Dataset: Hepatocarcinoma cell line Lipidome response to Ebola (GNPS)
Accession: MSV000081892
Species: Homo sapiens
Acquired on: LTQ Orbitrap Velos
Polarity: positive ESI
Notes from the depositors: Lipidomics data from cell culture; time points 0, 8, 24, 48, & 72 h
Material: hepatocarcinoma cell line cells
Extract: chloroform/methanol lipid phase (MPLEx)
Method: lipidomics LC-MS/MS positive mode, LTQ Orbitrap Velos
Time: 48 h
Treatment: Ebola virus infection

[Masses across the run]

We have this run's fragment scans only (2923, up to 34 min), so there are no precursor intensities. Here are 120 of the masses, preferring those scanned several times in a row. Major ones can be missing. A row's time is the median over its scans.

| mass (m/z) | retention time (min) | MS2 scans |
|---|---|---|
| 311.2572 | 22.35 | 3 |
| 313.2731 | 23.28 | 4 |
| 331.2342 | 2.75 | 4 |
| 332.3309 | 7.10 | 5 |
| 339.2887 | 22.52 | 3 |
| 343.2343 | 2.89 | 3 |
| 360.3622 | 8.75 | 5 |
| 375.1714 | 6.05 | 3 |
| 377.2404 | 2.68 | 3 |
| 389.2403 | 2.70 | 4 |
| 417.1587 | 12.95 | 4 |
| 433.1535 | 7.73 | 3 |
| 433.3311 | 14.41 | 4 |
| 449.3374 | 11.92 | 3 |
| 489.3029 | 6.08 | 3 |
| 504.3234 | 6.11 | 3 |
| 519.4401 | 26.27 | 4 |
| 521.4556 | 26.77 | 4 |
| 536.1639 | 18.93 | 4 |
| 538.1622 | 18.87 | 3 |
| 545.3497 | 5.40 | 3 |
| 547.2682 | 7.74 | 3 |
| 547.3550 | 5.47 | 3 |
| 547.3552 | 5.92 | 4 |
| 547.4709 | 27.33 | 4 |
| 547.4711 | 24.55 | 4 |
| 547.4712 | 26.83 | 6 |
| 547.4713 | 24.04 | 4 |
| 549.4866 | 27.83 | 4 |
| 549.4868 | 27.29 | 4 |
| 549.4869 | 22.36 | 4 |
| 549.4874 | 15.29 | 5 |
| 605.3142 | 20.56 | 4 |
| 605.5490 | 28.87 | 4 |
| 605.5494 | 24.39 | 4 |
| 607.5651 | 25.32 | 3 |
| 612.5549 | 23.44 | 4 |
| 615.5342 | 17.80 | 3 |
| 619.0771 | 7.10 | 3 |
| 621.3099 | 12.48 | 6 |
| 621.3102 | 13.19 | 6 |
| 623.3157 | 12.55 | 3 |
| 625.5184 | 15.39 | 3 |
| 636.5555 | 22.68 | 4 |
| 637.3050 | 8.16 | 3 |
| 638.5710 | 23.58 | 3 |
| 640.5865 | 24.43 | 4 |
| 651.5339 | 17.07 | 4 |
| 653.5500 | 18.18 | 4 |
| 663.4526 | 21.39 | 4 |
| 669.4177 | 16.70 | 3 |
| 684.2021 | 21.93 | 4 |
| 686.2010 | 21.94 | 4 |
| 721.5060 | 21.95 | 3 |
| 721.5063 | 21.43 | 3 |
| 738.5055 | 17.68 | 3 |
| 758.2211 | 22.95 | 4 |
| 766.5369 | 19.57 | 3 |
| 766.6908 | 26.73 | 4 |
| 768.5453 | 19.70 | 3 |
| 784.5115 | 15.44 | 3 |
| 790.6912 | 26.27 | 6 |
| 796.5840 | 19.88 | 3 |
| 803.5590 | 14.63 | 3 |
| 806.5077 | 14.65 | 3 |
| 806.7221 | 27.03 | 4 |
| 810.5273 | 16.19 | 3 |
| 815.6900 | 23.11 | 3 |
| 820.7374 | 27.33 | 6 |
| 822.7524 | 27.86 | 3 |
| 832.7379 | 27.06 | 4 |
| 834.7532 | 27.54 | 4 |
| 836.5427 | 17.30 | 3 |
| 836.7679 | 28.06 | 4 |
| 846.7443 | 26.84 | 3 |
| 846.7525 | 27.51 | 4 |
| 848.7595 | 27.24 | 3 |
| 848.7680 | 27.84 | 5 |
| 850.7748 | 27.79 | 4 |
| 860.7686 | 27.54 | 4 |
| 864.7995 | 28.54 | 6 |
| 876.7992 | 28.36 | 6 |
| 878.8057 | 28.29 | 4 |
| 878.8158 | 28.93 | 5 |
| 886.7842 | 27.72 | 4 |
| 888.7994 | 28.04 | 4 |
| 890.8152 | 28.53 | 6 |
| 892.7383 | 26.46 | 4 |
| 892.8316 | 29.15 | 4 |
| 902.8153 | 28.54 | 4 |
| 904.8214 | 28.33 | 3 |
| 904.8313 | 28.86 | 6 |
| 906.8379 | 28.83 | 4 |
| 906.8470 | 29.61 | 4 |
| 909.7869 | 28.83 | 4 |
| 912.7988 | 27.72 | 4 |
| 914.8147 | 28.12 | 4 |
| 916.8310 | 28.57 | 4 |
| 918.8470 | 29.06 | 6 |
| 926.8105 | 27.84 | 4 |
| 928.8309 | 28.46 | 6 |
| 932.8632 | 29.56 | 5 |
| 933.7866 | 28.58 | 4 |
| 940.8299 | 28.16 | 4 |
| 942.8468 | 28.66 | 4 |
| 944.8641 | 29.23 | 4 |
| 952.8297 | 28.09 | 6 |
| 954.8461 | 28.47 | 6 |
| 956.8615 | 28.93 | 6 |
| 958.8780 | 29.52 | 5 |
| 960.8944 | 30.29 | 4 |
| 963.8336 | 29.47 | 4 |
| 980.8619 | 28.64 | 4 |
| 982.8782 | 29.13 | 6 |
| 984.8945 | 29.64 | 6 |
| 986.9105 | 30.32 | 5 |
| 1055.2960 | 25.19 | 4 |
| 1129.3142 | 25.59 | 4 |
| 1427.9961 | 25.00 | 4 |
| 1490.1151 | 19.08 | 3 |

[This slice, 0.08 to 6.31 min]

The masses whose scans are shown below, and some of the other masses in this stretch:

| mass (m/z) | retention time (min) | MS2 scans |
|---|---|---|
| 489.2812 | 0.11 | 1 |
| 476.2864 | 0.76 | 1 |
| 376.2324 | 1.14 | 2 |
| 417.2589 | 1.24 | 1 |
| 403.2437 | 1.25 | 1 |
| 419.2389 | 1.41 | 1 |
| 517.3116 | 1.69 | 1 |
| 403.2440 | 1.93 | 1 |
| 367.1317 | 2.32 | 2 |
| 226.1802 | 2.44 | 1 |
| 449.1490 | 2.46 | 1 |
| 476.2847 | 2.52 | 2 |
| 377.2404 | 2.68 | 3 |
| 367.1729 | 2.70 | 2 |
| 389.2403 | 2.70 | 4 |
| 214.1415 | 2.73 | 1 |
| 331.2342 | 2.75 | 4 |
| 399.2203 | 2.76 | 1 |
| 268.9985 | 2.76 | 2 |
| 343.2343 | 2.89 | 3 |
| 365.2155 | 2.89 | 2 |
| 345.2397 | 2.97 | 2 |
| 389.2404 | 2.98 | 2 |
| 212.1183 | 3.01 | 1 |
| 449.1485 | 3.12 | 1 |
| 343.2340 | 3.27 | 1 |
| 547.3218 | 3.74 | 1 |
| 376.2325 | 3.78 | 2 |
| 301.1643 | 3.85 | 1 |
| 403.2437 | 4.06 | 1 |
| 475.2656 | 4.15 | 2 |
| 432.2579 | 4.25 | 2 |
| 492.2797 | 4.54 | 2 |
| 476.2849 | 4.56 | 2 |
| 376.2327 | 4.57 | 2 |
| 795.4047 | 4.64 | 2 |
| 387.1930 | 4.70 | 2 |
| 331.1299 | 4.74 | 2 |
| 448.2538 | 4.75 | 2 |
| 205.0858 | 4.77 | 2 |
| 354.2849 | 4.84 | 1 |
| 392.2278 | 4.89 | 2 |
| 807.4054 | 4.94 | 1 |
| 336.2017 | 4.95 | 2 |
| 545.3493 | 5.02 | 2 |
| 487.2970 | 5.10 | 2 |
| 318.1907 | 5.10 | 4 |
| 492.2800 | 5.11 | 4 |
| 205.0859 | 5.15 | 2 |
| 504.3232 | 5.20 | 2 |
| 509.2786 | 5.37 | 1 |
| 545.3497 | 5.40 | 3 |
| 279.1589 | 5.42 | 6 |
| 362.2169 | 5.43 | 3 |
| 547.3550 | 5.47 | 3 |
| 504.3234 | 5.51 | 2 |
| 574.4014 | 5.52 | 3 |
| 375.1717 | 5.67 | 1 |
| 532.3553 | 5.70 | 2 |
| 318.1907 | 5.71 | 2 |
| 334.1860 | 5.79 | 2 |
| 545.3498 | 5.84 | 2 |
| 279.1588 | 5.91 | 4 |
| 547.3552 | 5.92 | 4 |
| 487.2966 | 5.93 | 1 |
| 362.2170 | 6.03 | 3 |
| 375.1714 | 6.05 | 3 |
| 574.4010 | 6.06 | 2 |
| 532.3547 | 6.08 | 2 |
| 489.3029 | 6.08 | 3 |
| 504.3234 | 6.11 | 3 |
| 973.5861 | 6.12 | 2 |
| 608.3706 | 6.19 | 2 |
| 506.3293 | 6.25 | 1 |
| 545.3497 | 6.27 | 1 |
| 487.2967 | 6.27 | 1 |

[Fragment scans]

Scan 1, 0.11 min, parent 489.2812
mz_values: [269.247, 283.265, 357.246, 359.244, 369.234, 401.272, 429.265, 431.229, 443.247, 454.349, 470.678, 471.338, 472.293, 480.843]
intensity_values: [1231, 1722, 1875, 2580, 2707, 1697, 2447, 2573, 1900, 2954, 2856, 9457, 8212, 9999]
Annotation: Best ion formula, uncertain: C26H42NaO7+. Some main peaks are unassigned, so the spectrum may be mixed.

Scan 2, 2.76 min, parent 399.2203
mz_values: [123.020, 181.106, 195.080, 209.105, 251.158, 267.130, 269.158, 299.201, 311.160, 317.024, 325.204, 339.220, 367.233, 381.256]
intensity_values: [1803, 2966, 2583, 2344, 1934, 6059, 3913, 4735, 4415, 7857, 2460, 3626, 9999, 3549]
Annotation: Best ion formula, uncertain: C16H32N4NaO6+. Another ion of the same compound would help confirm this.

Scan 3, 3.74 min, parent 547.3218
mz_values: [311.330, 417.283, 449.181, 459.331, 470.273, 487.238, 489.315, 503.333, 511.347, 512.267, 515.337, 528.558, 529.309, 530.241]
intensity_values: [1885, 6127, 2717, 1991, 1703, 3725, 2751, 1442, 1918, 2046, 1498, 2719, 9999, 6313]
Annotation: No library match. No confident formula. Losses from the precursor: HCl to 511.347, CO2 to 503.333.

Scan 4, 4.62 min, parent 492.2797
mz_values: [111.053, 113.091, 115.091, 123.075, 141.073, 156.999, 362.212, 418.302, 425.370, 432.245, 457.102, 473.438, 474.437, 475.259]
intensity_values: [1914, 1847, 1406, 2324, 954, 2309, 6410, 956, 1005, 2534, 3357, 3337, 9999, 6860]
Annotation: Composition C23H42NO10+; not identified further. This scan alone may not settle the call. Some main peaks are unassigned, so the spectrum may be mixed.

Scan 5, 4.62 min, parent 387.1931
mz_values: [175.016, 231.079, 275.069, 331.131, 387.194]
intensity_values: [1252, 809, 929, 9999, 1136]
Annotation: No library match. Formula candidates: C19H32O6P+, score 0.21. Losses from the precursor: C4H8 to 331.131.

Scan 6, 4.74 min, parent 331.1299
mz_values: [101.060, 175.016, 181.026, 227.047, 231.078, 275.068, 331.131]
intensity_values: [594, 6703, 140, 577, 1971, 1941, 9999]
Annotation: Best ion formula, uncertain: C15H24O6P+. Estimated probability 0.50.
Possible structures for C15H23O6P [M+H]+ (probability):
- 15% CCCCOP(=O)(OCC1(CO)COC1)Oc1ccccc1 (in silico)
- 85% other
Assigned peaks:
- 101.060: C5H9O2+
- 175.016: C6H8O4P+
- 227.047: C10H12O4P+
- 231.078: C10H16O4P+
- 275.068: C11H16O6P+
- 331.131: C15H24O6P+ (precursor)

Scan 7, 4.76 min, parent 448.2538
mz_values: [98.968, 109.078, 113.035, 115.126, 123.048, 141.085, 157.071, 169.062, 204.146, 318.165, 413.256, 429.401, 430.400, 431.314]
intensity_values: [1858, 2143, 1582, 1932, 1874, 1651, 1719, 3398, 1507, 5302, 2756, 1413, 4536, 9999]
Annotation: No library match. No confident formula. By mass alone: 113.035 C4H5N2O2+.

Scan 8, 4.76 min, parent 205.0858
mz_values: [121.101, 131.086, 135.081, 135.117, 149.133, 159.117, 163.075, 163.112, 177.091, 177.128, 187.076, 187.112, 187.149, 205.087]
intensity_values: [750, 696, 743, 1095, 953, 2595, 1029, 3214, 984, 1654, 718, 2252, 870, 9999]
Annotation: Best ion formula, uncertain: C12H13O3+. This spectrum alone may not be enough to confirm it.

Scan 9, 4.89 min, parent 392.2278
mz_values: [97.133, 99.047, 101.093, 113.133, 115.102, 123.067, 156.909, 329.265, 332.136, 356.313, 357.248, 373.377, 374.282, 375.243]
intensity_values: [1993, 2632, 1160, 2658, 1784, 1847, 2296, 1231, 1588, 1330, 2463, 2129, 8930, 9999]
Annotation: Best ion formula, uncertain: C18H34NO8+. This scan alone may not settle the call. Some main peaks are unassigned, so the spectrum may be mixed.

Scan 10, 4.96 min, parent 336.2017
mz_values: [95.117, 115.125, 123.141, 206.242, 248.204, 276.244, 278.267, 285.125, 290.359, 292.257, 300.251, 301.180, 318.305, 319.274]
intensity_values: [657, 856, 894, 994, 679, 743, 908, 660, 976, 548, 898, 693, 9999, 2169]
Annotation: Best ion formula, uncertain: C15H30NO7+. Another ion of the same compound would help confirm this. Some main peaks are unassigned, so the spectrum may be mixed.

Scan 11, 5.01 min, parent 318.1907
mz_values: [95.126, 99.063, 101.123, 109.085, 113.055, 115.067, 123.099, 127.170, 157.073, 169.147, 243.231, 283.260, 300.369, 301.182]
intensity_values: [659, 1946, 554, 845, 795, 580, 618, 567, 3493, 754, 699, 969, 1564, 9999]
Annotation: Composition C15H28NO6+; not identified further. This scan alone may not settle the call. Some main peaks are unassigned, so the spectrum may be mixed.

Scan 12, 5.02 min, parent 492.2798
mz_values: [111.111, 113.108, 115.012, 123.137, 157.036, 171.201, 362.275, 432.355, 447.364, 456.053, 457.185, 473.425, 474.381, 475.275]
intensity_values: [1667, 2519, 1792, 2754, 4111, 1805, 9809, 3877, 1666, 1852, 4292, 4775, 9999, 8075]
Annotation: Composition C23H42NO10+; not identified further. This scan alone may not settle the call. Some main peaks are unassigned, so the spectrum may be mixed.

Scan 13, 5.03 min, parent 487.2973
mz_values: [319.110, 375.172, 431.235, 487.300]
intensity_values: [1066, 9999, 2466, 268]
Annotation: Tentatively CC(C)(C)c1cc2c(c(C(C)(C)C)c1)OP(=O)(O)Oc1c(cc(C(C)(C)C)cc1C(C)(C)C)C2 (C29H43O4P, [M+H]+). Estimated probability 0.52. Likely class: Organic phosphoric acids and derivatives.
Possible structures for C29H43O4P [M+H]+ (probability):
- 52% CC(C)(C)c1cc2c(c(C(C)(C)C)c1)OP(=O)(O)Oc1c(cc(C(C)(C)C)cc1C(C)(C)C)C2
- 4% CC(C)(C)c1ccc2c(C(C)(C)C)c1Cc1c(C(C)(C)C)ccc(c1C(C)(C)C)OP(=O)(O)O2
- 4% COP1(=O)Oc2c(cc(C(C)(C)C)cc2C(C)(C)C)-c2cc(C(C)(C)C)cc(C(C)(C)C)c2O1
- 4% CC(C)(C)c1cc2c(c(C(C)(C)C)c1)Cc1c(cc(C(C)(C)C)cc1C(C)(C)C)OP(=O)(O)O2
- 36% other
Assigned peaks:
- 319.110: C17H20O4P+
- 375.172: C21H28O4P+
- 431.235: C25H36O4P+
- 487.300: C29H44O4P+ (precursor)

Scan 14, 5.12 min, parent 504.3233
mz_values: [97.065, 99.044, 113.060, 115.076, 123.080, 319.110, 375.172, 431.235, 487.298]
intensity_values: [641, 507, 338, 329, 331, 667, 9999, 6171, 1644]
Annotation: Best ion formula, uncertain: C29H47NO4P+. Estimated probability 0.59.
Possible structures for C29H43O4P [M+NH4]+ (probability):
- 47% CC(C)(C)c1cc2c(c(C(C)(C)C)c1)OP(=O)(O)Oc1c(cc(C(C)(C)C)cc1C(C)(C)C)C2
- 53% other
Assigned peaks:
- 97.065: C6H9O+
- 319.110: C17H20O4P+
- 375.172: C21H28O4P+
- 431.235: C25H36O4P+
- 487.298: C29H44O4P+

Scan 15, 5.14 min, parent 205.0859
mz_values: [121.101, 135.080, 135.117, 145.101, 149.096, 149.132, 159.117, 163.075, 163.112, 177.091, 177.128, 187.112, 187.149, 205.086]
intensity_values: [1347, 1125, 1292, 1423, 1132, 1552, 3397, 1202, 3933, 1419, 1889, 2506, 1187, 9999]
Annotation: Best ion formula, uncertain: C12H13O3+. This scan alone may not settle the call.

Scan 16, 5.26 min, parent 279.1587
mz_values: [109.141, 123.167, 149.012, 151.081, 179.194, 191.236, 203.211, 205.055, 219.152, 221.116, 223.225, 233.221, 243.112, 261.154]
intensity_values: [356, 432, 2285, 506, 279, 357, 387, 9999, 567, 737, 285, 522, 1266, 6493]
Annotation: Best ion formula, uncertain: C16H23O4+. Some main peaks are unassigned, so the spectrum may be mixed.

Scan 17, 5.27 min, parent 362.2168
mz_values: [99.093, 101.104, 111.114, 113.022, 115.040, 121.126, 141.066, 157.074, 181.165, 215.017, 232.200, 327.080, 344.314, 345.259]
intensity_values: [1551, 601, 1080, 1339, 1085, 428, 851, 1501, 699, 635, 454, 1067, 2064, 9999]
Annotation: Composition C17H32NO7+; not identified further. This scan alone may not settle the call. Some main peaks are unassigned, so the spectrum may be mixed.

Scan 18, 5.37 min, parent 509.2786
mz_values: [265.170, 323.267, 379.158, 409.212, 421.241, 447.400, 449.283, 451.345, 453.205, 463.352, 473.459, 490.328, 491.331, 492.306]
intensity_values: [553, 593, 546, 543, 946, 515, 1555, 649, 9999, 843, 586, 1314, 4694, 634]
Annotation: Composition C29H43NaO4P+; not identified further. Another ion of the same compound would help confirm this.

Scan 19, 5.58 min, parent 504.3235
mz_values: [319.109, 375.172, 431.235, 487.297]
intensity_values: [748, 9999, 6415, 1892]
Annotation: Best ion formula, uncertain: C29H47NO4P+. Estimated probability 0.59.
Possible structures for C29H43O4P [M+NH4]+ (probability):
- 47% CC(C)(C)c1cc2c(c(C(C)(C)C)c1)OP(=O)(O)Oc1c(cc(C(C)(C)C)cc1C(C)(C)C)C2
- 53% other
Assigned peaks:
- 319.109: C17H20O4P+
- 375.172: C21H28O4P+
- 431.235: C25H36O4P+
- 487.297: C29H44O4P+

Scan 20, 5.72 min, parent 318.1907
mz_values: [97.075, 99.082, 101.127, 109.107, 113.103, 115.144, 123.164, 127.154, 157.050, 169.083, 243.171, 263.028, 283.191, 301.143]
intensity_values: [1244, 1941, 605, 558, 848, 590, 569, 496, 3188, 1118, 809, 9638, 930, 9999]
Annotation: Composition C15H28NO6+; not identified further. This scan alone may not settle the call. Some main peaks are unassigned, so the spectrum may be mixed.

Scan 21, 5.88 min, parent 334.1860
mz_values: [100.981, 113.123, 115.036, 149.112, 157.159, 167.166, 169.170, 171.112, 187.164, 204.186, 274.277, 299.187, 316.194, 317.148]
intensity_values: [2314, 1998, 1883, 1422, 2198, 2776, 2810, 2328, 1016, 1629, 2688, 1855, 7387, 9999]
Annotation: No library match. No confident formula. By mass alone: 169.170 C10H21N2+, 157.159 C10H21O+.

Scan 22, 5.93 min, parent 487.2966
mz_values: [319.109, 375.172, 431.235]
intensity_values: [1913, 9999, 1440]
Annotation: Tentatively CC(C)(C)c1cc2c(c(C(C)(C)C)c1)OP(=O)(O)Oc1c(cc(C(C)(C)C)cc1C(C)(C)C)C2 (C29H43O4P, [M+H]+). Estimated probability 0.54. Likely class: Organic phosphoric acids and derivatives.
Possible structures for C29H43O4P [M+H]+ (probability):
- 54% CC(C)(C)c1cc2c(c(C(C)(C)C)c1)OP(=O)(O)Oc1c(cc(C(C)(C)C)cc1C(C)(C)C)C2
- 4% CC(C)(C)c1ccc2c(C(C)(C)C)c1Cc1c(C(C)(C)C)ccc(c1C(C)(C)C)OP(=O)(O)O2
- 4% COP1(=O)Oc2c(cc(C(C)(C)C)cc2C(C)(C)C)-c2cc(C(C)(C)C)cc(C(C)(C)C)c2O1
- 4% CC(C)(C)c1cc2c(c(C(C)(C)C)c1)Cc1c(cc(C(C)(C)C)cc1C(C)(C)C)OP(=O)(O)O2
- 34% other
Assigned peaks:
- 319.109: C17H20O4P+
- 375.172: C21H28O4P+
- 431.235: C25H36O4P+

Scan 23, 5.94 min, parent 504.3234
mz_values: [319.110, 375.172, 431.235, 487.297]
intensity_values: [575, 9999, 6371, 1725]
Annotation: Best ion formula, uncertain: C29H47NO4P+. Estimated probability 0.59.
Possible structures for C29H43O4P [M+NH4]+ (probability):
- 47% CC(C)(C)c1cc2c(c(C(C)(C)C)c1)OP(=O)(O)Oc1c(cc(C(C)(C)C)cc1C(C)(C)C)C2
- 53% other
Assigned peaks:
- 319.110: C17H20O4P+
- 375.172: C21H28O4P+
- 431.235: C25H36O4P+
- 487.297: C29H44O4P+

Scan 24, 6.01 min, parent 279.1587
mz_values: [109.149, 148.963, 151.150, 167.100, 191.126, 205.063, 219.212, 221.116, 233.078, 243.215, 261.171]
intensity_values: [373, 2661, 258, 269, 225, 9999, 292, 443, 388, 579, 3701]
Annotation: Best ion formula, uncertain: C16H23O4+. This scan alone may not settle the call. Some main peaks are unassigned, so the spectrum may be mixed.

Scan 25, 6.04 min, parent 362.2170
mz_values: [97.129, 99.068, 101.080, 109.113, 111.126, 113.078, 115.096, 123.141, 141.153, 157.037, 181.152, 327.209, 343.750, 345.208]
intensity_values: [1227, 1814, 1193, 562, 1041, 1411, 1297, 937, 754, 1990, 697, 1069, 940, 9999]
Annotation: Composition C17H32NO7+; not identified further. This scan alone may not settle the call. Some main peaks are unassigned, so the spectrum may be mixed.

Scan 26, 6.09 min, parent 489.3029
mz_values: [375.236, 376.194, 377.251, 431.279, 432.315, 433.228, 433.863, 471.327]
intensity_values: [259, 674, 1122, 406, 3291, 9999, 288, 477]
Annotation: Best ion formula, uncertain: C29H44O4P+. What was isolated is the M+2 isotope of that ion.

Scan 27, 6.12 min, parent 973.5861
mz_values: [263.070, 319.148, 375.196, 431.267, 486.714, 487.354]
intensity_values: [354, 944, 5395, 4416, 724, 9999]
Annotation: Best ion formula, uncertain: C58H87O8P2+. This scan alone may not settle the call. Estimated probability 0.82.
Assigned peaks:
- 319.148: C25H19+
- 375.196: C25H27O3+
- 431.267: C19H45O6P2+
- 487.354: C27H52O5P+

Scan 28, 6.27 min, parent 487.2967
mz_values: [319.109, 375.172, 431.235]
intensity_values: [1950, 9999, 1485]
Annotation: Tentatively CC(C)(C)c1cc2c(c(C(C)(C)C)c1)OP(=O)(O)Oc1c(cc(C(C)(C)C)cc1C(C)(C)C)C2 (C29H43O4P, [M+H]+). Estimated probability 0.54.
Possible structures for C29H43O4P [M+H]+ (probability):
- 54% CC(C)(C)c1cc2c(c(C(C)(C)C)c1)OP(=O)(O)Oc1c(cc(C(C)(C)C)cc1C(C)(C)C)C2
- 4% CC(C)(C)c1ccc2c(C(C)(C)C)c1Cc1c(C(C)(C)C)ccc(c1C(C)(C)C)OP(=O)(O)O2
- 4% COP1(=O)Oc2c(cc(C(C)(C)C)cc2C(C)(C)C)-c2cc(C(C)(C)C)cc(C(C)(C)C)c2O1
- 4% CC(C)(C)c1cc2c(c(C(C)(C)C)c1)Cc1c(cc(C(C)(C)C)cc1C(C)(C)C)OP(=O)(O)O2
- 34% other
Assigned peaks:
- 319.109: C17H20O4P+
- 375.172: C21H28O4P+
- 431.235: C25H36O4P+

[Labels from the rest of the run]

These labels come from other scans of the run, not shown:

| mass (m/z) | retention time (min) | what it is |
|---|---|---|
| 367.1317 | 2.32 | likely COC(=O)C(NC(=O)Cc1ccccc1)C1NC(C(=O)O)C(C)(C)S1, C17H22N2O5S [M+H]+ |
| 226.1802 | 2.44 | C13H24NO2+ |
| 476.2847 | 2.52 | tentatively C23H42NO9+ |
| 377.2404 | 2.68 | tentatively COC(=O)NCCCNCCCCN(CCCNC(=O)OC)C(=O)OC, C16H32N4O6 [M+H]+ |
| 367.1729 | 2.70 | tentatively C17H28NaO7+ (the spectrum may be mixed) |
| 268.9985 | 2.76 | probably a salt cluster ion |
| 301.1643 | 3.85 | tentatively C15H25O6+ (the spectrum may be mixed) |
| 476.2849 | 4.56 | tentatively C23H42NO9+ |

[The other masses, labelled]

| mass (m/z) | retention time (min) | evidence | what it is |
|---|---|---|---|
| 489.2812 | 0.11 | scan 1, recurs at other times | tentatively C26H42NaO7+ (the spectrum may be mixed) (perhaps background, or a peak's tail) |
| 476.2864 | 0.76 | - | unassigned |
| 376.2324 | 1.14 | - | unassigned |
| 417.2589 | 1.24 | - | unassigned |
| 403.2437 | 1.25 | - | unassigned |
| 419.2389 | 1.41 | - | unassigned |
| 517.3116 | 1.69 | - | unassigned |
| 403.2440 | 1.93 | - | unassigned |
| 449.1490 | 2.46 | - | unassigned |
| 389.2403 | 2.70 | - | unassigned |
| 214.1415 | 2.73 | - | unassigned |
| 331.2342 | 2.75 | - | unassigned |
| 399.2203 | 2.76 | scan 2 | tentatively C16H32N4NaO6+ |
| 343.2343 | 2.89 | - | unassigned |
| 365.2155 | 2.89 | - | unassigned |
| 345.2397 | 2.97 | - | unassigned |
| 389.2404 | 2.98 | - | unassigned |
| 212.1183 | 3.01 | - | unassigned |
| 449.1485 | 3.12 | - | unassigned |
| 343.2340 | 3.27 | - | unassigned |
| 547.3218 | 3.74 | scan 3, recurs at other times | unassigned (perhaps background, or a peak's tail) |
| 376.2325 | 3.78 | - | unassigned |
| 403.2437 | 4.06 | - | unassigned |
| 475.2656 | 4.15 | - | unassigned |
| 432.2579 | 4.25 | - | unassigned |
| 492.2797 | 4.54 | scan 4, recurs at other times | probably C23H42NO10+ (the spectrum may be mixed) (perhaps background, or a peak's tail) |
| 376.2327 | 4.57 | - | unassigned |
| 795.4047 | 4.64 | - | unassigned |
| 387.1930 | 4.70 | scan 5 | unassigned |
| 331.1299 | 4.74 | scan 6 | tentatively C15H24O6P+ |
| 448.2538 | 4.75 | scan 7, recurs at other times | unassigned (perhaps background, or a peak's tail) |
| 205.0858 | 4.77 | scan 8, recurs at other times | tentatively C12H13O3+ (perhaps background, or a peak's tail) |
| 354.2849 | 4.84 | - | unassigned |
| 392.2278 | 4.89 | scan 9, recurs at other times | tentatively C18H34NO8+ (the spectrum may be mixed) (perhaps background, or a peak's tail) |
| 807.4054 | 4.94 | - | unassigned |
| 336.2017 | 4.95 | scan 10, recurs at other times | tentatively C15H30NO7+ (the spectrum may be mixed) (perhaps background, or a peak's tail) |
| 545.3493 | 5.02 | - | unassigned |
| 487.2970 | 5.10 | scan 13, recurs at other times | tentatively CC(C)(C)c1cc2c(c(C(C)(C)C)c1)OP(=O)(O)Oc1c(cc(C(C)(C)C)cc1C(C)(C)C)C2, C29H43O4P [M+H]+, usually a lab contaminant (perhaps background, or a peak's tail) |
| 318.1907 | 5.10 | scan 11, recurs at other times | probably C15H28NO6+ (the spectrum may be mixed) (perhaps background, or a peak's tail) |
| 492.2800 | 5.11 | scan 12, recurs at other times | probably C23H42NO10+ (the spectrum may be mixed) (perhaps background, or a peak's tail) |
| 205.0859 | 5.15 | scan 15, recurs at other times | tentatively C12H13O3+ (perhaps background, or a peak's tail) |
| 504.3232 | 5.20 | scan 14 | tentatively C29H47NO4P+ |
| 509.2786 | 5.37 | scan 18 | probably C29H43NaO4P+ |
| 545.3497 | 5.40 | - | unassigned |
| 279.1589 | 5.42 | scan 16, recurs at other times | tentatively C16H23O4+ (the spectrum may be mixed) (perhaps background, or a peak's tail) |
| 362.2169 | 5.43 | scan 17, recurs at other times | probably C17H32NO7+ (the spectrum may be mixed) (perhaps background, or a peak's tail) |
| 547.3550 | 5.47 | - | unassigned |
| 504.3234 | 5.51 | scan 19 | tentatively C29H47NO4P+ |
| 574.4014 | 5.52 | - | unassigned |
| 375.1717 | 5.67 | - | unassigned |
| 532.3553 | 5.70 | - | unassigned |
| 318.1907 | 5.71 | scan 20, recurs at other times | probably C15H28NO6+ (the spectrum may be mixed) (perhaps background, or a peak's tail) |
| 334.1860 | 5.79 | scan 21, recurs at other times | unassigned (perhaps background, or a peak's tail) |
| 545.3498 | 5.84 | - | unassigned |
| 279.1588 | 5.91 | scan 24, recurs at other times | tentatively C16H23O4+ (the spectrum may be mixed) (perhaps background, or a peak's tail) |
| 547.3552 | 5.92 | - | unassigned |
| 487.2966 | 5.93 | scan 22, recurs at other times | tentatively CC(C)(C)c1cc2c(c(C(C)(C)C)c1)OP(=O)(O)Oc1c(cc(C(C)(C)C)cc1C(C)(C)C)C2, C29H43O4P [M+H]+, usually a lab contaminant (perhaps background, or a peak's tail) |
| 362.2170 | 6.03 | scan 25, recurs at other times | probably C17H32NO7+ (the spectrum may be mixed) (perhaps background, or a peak's tail) |
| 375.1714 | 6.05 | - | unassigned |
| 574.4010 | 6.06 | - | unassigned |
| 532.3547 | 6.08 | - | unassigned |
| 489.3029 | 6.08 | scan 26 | perhaps an isotope peak of C29H44O4P+ |
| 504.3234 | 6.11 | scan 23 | tentatively C29H47NO4P+ |
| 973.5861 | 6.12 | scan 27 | tentatively C58H87O8P2+ |
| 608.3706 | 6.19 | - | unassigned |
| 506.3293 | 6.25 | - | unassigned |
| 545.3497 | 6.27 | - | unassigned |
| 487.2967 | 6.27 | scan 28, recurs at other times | tentatively CC(C)(C)c1cc2c(c(C(C)(C)C)c1)OP(=O)(O)Oc1c(cc(C(C)(C)C)cc1C(C)(C)C)C2, C29H43O4P [M+H]+, usually a lab contaminant (perhaps background, or a peak's tail) |